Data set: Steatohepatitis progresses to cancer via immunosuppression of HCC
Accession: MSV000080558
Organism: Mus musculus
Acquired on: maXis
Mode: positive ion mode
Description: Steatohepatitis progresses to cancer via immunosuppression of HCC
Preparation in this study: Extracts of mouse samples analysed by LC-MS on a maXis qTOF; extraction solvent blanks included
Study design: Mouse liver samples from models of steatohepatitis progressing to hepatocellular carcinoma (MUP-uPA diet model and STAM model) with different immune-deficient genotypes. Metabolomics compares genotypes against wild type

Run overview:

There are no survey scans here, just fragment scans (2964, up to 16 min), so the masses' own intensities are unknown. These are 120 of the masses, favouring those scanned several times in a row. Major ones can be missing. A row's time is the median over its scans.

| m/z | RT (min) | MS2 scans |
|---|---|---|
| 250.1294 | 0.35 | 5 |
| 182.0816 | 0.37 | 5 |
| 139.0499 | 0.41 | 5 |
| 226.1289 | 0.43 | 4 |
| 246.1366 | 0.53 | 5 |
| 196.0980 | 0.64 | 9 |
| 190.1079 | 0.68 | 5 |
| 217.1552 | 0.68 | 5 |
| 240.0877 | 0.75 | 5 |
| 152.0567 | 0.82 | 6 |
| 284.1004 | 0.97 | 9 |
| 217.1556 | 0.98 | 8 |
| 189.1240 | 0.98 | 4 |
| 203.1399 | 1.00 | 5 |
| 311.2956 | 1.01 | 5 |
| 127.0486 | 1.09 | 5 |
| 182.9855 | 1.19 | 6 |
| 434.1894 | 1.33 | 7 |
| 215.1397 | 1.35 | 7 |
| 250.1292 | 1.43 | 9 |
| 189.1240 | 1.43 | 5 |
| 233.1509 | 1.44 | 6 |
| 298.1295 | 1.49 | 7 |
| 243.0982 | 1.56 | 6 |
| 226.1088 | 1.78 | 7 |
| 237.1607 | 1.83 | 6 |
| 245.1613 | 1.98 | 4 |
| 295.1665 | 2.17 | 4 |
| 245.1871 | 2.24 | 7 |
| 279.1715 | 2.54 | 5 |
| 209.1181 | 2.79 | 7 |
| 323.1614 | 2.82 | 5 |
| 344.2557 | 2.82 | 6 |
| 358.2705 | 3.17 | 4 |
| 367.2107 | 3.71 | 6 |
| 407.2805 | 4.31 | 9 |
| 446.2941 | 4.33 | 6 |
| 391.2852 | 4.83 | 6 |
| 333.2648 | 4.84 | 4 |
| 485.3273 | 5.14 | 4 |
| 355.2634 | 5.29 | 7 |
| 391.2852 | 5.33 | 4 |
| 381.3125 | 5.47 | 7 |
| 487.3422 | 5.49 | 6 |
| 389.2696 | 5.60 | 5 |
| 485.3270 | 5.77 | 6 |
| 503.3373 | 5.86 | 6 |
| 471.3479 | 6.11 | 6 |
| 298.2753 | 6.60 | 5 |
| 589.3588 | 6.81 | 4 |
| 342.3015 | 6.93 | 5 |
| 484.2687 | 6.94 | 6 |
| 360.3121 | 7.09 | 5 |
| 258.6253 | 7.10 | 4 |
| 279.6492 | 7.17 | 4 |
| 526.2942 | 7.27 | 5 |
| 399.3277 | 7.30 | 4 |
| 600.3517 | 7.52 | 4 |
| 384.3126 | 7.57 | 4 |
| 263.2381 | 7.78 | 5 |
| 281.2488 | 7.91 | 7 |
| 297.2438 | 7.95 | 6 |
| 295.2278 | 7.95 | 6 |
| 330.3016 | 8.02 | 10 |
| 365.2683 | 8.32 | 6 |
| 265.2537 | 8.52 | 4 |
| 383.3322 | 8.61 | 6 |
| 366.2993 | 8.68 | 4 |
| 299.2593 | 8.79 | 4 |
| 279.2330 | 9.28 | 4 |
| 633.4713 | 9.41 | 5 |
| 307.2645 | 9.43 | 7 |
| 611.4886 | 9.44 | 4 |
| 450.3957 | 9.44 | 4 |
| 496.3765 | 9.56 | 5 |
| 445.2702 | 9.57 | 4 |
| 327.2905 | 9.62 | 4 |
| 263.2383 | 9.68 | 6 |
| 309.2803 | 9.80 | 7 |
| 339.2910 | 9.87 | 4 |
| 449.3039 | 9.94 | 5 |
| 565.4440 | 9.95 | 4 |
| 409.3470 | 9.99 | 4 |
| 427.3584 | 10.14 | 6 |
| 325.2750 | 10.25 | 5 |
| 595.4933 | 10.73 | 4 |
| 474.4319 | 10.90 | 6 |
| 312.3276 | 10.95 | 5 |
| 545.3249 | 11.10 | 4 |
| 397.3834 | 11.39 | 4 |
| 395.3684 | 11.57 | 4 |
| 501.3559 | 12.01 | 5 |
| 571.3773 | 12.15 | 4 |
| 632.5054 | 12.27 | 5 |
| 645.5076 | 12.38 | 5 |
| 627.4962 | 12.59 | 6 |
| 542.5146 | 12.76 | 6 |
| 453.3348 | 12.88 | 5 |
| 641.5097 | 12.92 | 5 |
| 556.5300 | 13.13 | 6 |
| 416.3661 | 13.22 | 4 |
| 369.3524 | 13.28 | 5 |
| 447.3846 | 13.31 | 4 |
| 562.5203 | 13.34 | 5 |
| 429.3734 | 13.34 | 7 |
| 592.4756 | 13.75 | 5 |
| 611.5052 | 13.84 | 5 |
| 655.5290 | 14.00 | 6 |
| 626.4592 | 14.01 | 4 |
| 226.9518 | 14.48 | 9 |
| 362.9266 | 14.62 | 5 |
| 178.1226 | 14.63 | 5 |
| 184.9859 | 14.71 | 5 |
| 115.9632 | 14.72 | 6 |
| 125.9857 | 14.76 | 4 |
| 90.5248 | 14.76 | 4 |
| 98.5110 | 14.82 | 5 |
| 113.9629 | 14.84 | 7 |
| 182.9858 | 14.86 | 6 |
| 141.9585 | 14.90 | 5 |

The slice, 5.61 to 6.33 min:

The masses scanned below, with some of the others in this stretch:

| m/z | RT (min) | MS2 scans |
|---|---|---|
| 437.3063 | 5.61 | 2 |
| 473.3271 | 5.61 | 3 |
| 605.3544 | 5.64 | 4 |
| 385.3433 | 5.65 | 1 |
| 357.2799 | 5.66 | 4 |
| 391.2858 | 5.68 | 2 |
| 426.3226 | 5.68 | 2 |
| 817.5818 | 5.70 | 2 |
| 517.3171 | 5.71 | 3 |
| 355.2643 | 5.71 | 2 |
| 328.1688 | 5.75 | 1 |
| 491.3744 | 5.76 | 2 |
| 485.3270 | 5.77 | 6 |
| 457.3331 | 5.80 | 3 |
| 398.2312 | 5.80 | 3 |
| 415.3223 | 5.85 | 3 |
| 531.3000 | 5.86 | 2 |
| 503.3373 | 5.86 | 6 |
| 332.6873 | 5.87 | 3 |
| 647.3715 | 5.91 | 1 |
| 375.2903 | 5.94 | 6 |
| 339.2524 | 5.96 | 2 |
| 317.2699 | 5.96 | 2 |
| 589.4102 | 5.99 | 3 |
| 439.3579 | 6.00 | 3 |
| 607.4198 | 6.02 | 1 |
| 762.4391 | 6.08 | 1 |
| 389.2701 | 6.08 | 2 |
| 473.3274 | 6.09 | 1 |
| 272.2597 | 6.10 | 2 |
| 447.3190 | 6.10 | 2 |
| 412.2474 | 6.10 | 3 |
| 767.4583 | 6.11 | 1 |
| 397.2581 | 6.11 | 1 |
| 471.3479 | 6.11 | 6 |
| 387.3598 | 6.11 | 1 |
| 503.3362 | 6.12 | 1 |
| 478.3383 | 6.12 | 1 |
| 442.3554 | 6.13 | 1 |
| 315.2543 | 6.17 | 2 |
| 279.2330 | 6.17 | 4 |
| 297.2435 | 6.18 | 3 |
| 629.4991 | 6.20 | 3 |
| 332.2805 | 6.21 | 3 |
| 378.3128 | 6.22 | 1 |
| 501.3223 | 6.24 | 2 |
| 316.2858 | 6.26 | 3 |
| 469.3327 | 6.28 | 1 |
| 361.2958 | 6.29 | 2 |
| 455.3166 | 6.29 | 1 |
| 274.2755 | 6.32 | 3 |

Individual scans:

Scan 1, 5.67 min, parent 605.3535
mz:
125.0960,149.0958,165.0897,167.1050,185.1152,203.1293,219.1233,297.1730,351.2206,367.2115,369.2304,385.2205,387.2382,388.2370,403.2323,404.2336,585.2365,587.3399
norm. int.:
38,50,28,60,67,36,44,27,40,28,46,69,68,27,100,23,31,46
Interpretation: Neutral losses: H2O to 587.3399. Low-mass fragments fit 125.0960 C8H13O+. No formula scored well. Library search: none.

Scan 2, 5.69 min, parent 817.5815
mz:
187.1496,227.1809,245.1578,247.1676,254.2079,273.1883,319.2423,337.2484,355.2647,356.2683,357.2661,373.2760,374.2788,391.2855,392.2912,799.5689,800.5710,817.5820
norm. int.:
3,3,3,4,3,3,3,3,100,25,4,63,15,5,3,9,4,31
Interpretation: Tentative composition C48H81O10+.

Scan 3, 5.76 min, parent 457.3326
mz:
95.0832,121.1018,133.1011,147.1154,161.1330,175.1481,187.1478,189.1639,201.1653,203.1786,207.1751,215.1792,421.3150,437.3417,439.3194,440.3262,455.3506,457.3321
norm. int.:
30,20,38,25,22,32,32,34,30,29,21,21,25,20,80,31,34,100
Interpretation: Ion formula C29H45O4+; adduct and structure open. Estimated probability 1.00.
Annotated peaks: 121.1018 = C9H13+ | 133.1011 = C10H13+ | 161.1330 = C12H17+ | 175.1481 = C13H19+ | 187.1478 = C14H19+ | 189.1639 = C14H21+ | 203.1786 = C15H23+ | 207.1751 = C14H23O+ | 215.1792 = C16H23+ | 439.3194 = C29H43O3+ (H2O lost) | 440.3262 = C29H44O3+• | 457.3321 = C29H45O4+ precursor

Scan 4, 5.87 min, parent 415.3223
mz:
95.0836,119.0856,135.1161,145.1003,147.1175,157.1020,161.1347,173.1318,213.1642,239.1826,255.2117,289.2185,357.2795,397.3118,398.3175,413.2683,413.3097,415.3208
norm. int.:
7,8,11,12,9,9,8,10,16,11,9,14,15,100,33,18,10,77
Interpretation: Ion formula C27H43O3+; adduct and structure open. Estimated probability 1.00.
Annotated peaks: 119.0856 = C9H11+ | 135.1161 = C10H15+ | 145.1003 = C11H13+ | 147.1175 = C11H15+ | 157.1020 = C12H13+ | 173.1318 = C13H17+ | 213.1642 = C16H21+ | 255.2117 = C19H27+ (C8H16O3 lost) | 357.2795 = C24H37O2+ (C3H6O lost) | 397.3118 = C27H41O2+ (H2O lost) | 415.3208 = C27H43O3+ precursor

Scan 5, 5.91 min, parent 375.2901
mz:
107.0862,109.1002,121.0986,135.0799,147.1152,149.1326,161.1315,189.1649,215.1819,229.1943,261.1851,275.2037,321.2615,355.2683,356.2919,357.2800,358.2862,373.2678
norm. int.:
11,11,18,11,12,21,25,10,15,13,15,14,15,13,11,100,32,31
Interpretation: Ion formula C24H39O3+; adduct and structure open. Estimated probability 1.00. Class: Steroids and steroid derivatives.
Annotated peaks: 107.0862 = C8H11+ | 109.1002 = C8H13+ | 135.0799 = C9H11O+ | 149.1326 = C11H17+ | 161.1315 = C12H17+ | 229.1943 = C17H25+ (C7H14O3 lost) | 261.1851 = C17H25O2+ (C7H14O lost) | 357.2800 = C24H37O2+ (H2O lost)

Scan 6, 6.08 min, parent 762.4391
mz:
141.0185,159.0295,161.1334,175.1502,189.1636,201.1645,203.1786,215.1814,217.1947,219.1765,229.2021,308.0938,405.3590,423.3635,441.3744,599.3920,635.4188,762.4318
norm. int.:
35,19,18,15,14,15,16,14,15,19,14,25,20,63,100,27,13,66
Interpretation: Low-mass fragments fit 141.0185 C6H5O4+. No formula scored well. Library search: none.

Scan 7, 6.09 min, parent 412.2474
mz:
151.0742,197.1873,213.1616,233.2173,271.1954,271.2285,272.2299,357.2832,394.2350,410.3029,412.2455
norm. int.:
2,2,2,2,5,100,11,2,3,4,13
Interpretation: lysophosphatidylethanolamine; LPE 13:0; C18H38NO7P; [M+H]+.

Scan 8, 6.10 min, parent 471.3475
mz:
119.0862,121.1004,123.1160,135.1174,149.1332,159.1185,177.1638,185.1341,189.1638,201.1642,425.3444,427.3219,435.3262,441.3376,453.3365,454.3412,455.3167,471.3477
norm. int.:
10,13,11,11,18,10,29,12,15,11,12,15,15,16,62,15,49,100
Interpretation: Ion formula C30H47O4+; adduct and structure open. Estimated probability 1.00.
Annotated peaks: 119.0862 = C9H11+ | 121.1004 = C9H13+ | 123.1160 = C9H15+ | 135.1174 = C10H15+ | 149.1332 = C11H17+ | 177.1638 = C13H21+ | 189.1638 = C14H21+ | 201.1642 = C15H21+ | 427.3219 = C28H43O3+ (C2H4O lost) | 435.3262 = C30H43O2+ (2 H2O lost) | 441.3376 = C29H45O3+ (CH2O lost) | 453.3365 = C30H45O3+ (H2O lost) | 455.3167 = C29H43O4+ (CH4 lost) | 471.3477 = C30H47O4+ precursor

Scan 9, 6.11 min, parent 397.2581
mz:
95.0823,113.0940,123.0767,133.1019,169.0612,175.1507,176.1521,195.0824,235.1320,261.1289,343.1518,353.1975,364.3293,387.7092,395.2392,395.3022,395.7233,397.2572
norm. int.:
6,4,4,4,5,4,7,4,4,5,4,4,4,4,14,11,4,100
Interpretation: Low-mass fragments fit 133.1019 C10H13+. No formula scored well. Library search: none.

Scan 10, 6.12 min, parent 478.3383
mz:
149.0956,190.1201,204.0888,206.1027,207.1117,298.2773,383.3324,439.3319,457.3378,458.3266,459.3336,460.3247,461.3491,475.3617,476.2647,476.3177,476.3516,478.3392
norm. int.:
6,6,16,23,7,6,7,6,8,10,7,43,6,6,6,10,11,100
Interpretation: Tentative composition C24H48NO8+. A better scan would help confirm this.

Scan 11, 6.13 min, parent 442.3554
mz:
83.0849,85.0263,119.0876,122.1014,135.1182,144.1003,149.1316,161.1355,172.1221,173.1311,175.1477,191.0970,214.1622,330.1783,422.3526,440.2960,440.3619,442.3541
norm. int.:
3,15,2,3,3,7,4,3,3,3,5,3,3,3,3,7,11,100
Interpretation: Tentative composition C25H48NO5+. A better scan would help confirm this.

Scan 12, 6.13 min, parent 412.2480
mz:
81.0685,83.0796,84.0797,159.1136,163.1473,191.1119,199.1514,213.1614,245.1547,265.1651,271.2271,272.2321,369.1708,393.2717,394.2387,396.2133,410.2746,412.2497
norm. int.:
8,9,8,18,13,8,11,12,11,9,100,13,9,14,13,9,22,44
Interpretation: [M+H]+ of LPE 13:0, C18H38NO7P (rule-based lipid annotation). Branching and the place of the chain on the backbone are not determined.
Annotated peaks: 163.1473 = C12H19+ | 245.1547 = C16H21O2+ | 271.2271 = C16H31O3+ (C2H8NO4P lost) | 396.2133 = C17H35NO7P+ (CH4 lost) | 412.2497 = C18H39NO7P+ precursor

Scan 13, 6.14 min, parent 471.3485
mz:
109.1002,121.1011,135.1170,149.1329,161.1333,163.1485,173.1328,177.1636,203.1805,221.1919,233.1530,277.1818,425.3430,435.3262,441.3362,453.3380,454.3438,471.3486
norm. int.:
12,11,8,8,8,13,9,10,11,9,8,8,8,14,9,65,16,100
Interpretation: Ion formula C30H47O4+; adduct and structure open. Estimated probability 1.00.
Annotated peaks: 109.1002 = C8H13+ | 121.1011 = C9H13+ | 135.1170 = C10H15+ | 149.1329 = C11H17+ | 161.1333 = C12H17+ | 163.1485 = C12H19+ | 173.1328 = C13H17+ | 177.1636 = C13H21+ | 233.1530 = C15H21O2+ | 425.3430 = C29H45O2+ (CH2O2 lost) | 435.3262 = C30H43O2+ (2 H2O lost) | 441.3362 = C29H45O3+ (CH2O lost) | 453.3380 = C30H45O3+ (H2O lost) | 471.3486 = C30H47O4+ precursor

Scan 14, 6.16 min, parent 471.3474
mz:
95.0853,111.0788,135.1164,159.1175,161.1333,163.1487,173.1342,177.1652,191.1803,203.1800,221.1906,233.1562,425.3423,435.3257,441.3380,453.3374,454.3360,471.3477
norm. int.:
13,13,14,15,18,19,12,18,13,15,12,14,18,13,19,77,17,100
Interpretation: Ion formula C30H47O4+; adduct and structure open. Estimated probability 1.00.
Annotated peaks: 95.0853 = C7H11+ | 135.1164 = C10H15+ | 159.1175 = C12H15+ | 161.1333 = C12H17+ | 163.1487 = C12H19+ | 191.1803 = C14H23+ | 203.1800 = C15H23+ | 221.1906 = C15H25O+ | 425.3423 = C29H45O2+ (CH2O2 lost) | 435.3257 = C30H43O2+ (2 H2O lost) | 441.3380 = C29H45O3+ (CH2O lost) | 453.3374 = C30H45O3+ (H2O lost) | 471.3477 = C30H47O4+ precursor

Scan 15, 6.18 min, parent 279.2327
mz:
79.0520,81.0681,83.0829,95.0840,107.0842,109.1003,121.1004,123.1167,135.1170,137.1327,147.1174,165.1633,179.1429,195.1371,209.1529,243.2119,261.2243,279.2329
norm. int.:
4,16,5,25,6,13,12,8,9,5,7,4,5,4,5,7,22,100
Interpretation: Ion formula C18H31O2+; adduct and structure open. A better scan would help confirm this.

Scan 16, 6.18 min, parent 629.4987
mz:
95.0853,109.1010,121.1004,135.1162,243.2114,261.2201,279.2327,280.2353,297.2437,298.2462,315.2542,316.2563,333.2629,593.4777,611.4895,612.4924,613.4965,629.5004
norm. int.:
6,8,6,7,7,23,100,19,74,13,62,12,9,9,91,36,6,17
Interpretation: Ion formula C36H69O8+; adduct and structure open. Estimated probability 0.93.
Annotated peaks: 95.0853 = C7H11+ | 109.1010 = C8H13+ | 121.1004 = C9H13+ | 135.1162 = C10H15+ | 243.2114 = C18H27+ | 261.2201 = C18H29O+ | 279.2327 = C18H31O2+ | 297.2437 = C18H33O3+ | 315.2542 = C18H35O4+ | 333.2629 = C18H37O5+ | 593.4777 = C36H65O6+ (2 H2O lost) | 611.4895 = C36H67O7+ (H2O lost) | 629.5004 = C36H69O8+ precursor

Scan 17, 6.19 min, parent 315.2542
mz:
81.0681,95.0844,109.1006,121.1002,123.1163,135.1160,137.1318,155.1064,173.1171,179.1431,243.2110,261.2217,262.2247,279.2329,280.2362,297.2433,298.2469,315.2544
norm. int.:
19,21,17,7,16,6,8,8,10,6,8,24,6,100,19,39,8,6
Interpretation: Ion formula C18H35O4+; adduct and structure open. Possibly formed in the source. Estimated probability 1.00.
Annotated peaks: 109.1006 = C8H13+ | 121.1002 = C9H13+ | 123.1163 = C9H15+ (C9H20O4 lost) | 135.1160 = C10H15+ | 137.1318 = C10H17+ (C8H18O4 lost) | 155.1064 = C9H15O2+ (C9H20O2 lost) | 173.1171 = C9H17O3+ (C9H18O lost) | 243.2110 = C18H27+ | 261.2217 = C18H29O+ (3 H2O lost) | 279.2329 = C18H31O2+ (2 H2O lost) | 297.2433 = C18H33O3+ (H2O lost) | 315.2544 = C18H35O4+ precursor

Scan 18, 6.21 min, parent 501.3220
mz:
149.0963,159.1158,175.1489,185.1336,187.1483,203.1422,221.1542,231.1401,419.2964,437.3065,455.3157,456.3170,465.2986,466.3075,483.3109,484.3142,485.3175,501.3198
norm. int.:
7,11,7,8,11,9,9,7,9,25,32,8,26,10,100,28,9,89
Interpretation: Ion formula C30H45O6+; adduct and structure open. Estimated probability 1.00.
Annotated peaks: 149.0963 = C10H13O+ | 159.1158 = C12H15+ | 175.1489 = C13H19+ | 187.1483 = C14H19+ | 203.1422 = C14H19O+ | 221.1542 = C14H21O2+ | 419.2964 = C29H39O2+ | 437.3065 = C29H41O3+ (CH2O2 + H2O lost) | 455.3157 = C29H43O4+ (CH2O2 lost) | 465.2986 = C30H41O4+ (2 H2O lost) | 466.3075 = C30H42O4+• | 483.3109 = C30H43O5+ (H2O lost) | 501.3198 = C30H45O6+ precursor

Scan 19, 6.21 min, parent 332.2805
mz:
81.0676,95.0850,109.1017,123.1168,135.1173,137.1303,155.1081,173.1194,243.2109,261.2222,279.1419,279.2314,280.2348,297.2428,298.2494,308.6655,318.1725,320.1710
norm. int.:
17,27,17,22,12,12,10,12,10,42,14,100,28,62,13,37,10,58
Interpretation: Ion C18H38NO4+, likely [M+NH4]+ of C18H34O4; structure open. Estimated probability 0.94.
Annotated peaks: 95.0850 = C7H11+ | 109.1017 = C8H13+ | 123.1168 = C9H15+ | 135.1173 = C10H15+ | 243.2109 = C18H27+ | 261.2222 = C18H29O+ | 279.2314 = C18H31O2+ (2 H2O + NH3 lost) | 297.2428 = C18H33O3+ (H2O + NH3 lost)

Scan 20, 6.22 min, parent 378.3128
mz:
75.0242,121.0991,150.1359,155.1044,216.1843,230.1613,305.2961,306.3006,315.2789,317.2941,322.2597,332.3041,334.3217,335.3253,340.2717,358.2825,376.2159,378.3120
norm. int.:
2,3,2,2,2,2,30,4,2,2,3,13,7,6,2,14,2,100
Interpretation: Tentative composition C22H40N3O2+. A better scan would help confirm this.

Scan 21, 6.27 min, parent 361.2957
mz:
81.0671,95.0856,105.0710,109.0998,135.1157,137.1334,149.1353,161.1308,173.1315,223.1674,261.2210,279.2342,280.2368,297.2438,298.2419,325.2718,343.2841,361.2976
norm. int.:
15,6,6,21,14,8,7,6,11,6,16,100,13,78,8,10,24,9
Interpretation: Tentative composition C20H41O5+. A better scan would help confirm this.

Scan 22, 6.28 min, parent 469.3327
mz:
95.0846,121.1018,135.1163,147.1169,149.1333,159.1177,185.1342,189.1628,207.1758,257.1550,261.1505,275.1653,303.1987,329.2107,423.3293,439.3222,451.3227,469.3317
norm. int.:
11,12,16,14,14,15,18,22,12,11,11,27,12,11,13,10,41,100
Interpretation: Ion formula C30H45O4+; adduct and structure open. Estimated probability 1.00.
Annotated peaks: 95.0846 = C7H11+ | 121.1018 = C9H13+ | 135.1163 = C10H15+ | 147.1169 = C11H15+ | 149.1333 = C11H17+ | 159.1177 = C12H15+ | 189.1628 = C14H21+ | 275.1653 = C17H23O3+ (C13H22O lost) | 329.2107 = C21H29O3+ (C9H16O lost) | 439.3222 = C29H43O3+ (CH2O lost) | 451.3227 = C30H43O3+ (H2O lost) | 469.3317 = C30H45O4+ precursor

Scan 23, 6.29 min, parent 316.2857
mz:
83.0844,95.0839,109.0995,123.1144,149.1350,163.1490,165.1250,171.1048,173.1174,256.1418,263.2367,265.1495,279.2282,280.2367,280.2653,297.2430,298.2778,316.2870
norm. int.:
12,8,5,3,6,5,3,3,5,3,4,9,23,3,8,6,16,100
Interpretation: Low-mass fragments fit 173.1174 C9H17O3+. No formula scored well. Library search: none.

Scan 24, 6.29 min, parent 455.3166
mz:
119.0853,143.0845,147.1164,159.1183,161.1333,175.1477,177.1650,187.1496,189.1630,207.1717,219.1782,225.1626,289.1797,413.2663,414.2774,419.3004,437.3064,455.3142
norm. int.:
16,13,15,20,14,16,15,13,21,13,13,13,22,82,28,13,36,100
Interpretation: Ion formula C29H43O4+; adduct and structure open.

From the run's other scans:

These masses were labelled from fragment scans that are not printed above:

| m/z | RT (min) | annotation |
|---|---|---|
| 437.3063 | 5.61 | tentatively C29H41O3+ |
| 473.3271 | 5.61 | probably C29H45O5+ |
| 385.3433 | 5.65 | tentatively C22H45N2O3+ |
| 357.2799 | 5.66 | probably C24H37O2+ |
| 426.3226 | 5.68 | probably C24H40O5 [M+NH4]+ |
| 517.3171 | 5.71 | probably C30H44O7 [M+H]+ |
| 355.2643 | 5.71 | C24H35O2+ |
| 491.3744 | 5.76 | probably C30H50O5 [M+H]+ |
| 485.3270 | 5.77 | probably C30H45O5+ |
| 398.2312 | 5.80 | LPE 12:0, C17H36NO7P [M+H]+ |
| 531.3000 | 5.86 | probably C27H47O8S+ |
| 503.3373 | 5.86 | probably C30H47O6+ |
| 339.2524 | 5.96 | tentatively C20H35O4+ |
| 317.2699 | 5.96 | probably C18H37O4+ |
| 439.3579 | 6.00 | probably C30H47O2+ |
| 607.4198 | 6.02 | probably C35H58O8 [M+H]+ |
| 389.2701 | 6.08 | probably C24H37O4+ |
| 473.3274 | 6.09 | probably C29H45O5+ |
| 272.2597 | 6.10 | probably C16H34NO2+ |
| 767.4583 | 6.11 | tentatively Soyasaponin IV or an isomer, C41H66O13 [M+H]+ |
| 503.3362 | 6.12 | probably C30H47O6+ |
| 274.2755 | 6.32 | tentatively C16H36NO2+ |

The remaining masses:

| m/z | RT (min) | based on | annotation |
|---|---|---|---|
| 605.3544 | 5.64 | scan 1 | unlabelled |
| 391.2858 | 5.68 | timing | probably [M+H-H2O]+ of the molecule that gives 426.3226 (C24H40O5) |
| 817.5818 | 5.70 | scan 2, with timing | probably [2M+H]+ of the molecule that gives 426.3226 (C24H40O5) |
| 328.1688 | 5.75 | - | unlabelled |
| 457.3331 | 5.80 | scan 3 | C29H45O4+ |
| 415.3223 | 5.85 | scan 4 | C27H43O3+ |
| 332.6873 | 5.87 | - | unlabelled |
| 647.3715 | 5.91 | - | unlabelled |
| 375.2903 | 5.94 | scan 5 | C24H39O3+ |
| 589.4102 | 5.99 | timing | probably [M+H-H2O]+ of the molecule that gives 607.4198 (C35H58O8) |
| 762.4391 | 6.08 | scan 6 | unlabelled |
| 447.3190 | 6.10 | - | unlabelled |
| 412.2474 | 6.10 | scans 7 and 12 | LPE 13:0, C18H38NO7P [M+H]+ |
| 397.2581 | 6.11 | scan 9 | unlabelled |
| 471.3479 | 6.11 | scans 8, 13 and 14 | C30H47O4+ |
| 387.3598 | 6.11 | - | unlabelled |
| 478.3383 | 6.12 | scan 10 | tentatively C24H48NO8+ |
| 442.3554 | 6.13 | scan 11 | tentatively C25H48NO5+ |
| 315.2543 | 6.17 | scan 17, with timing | probably [M+H]+ of the molecule that gives 332.2805 (C18H34O4) |
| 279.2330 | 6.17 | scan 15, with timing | probably [M+H-2H2O]+ of the molecule that gives 332.2805 (C18H34O4) |
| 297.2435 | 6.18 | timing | probably [M+H-H2O]+ of the molecule that gives 332.2805 (C18H34O4) |
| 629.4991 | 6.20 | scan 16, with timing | probably [2M+H]+ of the molecule that gives 332.2805 (C18H34O4) |
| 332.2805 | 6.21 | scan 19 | probably C18H34O4 [M+NH4]+ |
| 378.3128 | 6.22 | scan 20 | tentatively C22H40N3O2+ |
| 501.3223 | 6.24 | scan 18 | C30H45O6+ |
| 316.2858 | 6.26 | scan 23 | unlabelled |
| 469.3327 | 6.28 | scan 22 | C30H45O4+ |
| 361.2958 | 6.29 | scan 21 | tentatively C20H41O5+ |
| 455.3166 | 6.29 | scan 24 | probably C29H43O4+ |

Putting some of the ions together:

- At 5.68 min, 3 masses probably come from one molecule, C24H40O5: 426.3226 [M+NH4]+, 391.2858 [M+H-H2O]+ and 817.5818 [2M+H]+.
- At 6.02 min, 2 masses probably come from one molecule, C35H58O8: 607.4198 [M+H]+ and 589.4102 [M+H-H2O]+.
- At 6.21 min, 5 masses probably come from one molecule, C18H34O4: 332.2805 [M+NH4]+, 315.2543 [M+H]+, 297.2435 [M+H-H2O]+, 279.2330 [M+H-2H2O]+ and 629.4991 [2M+H]+.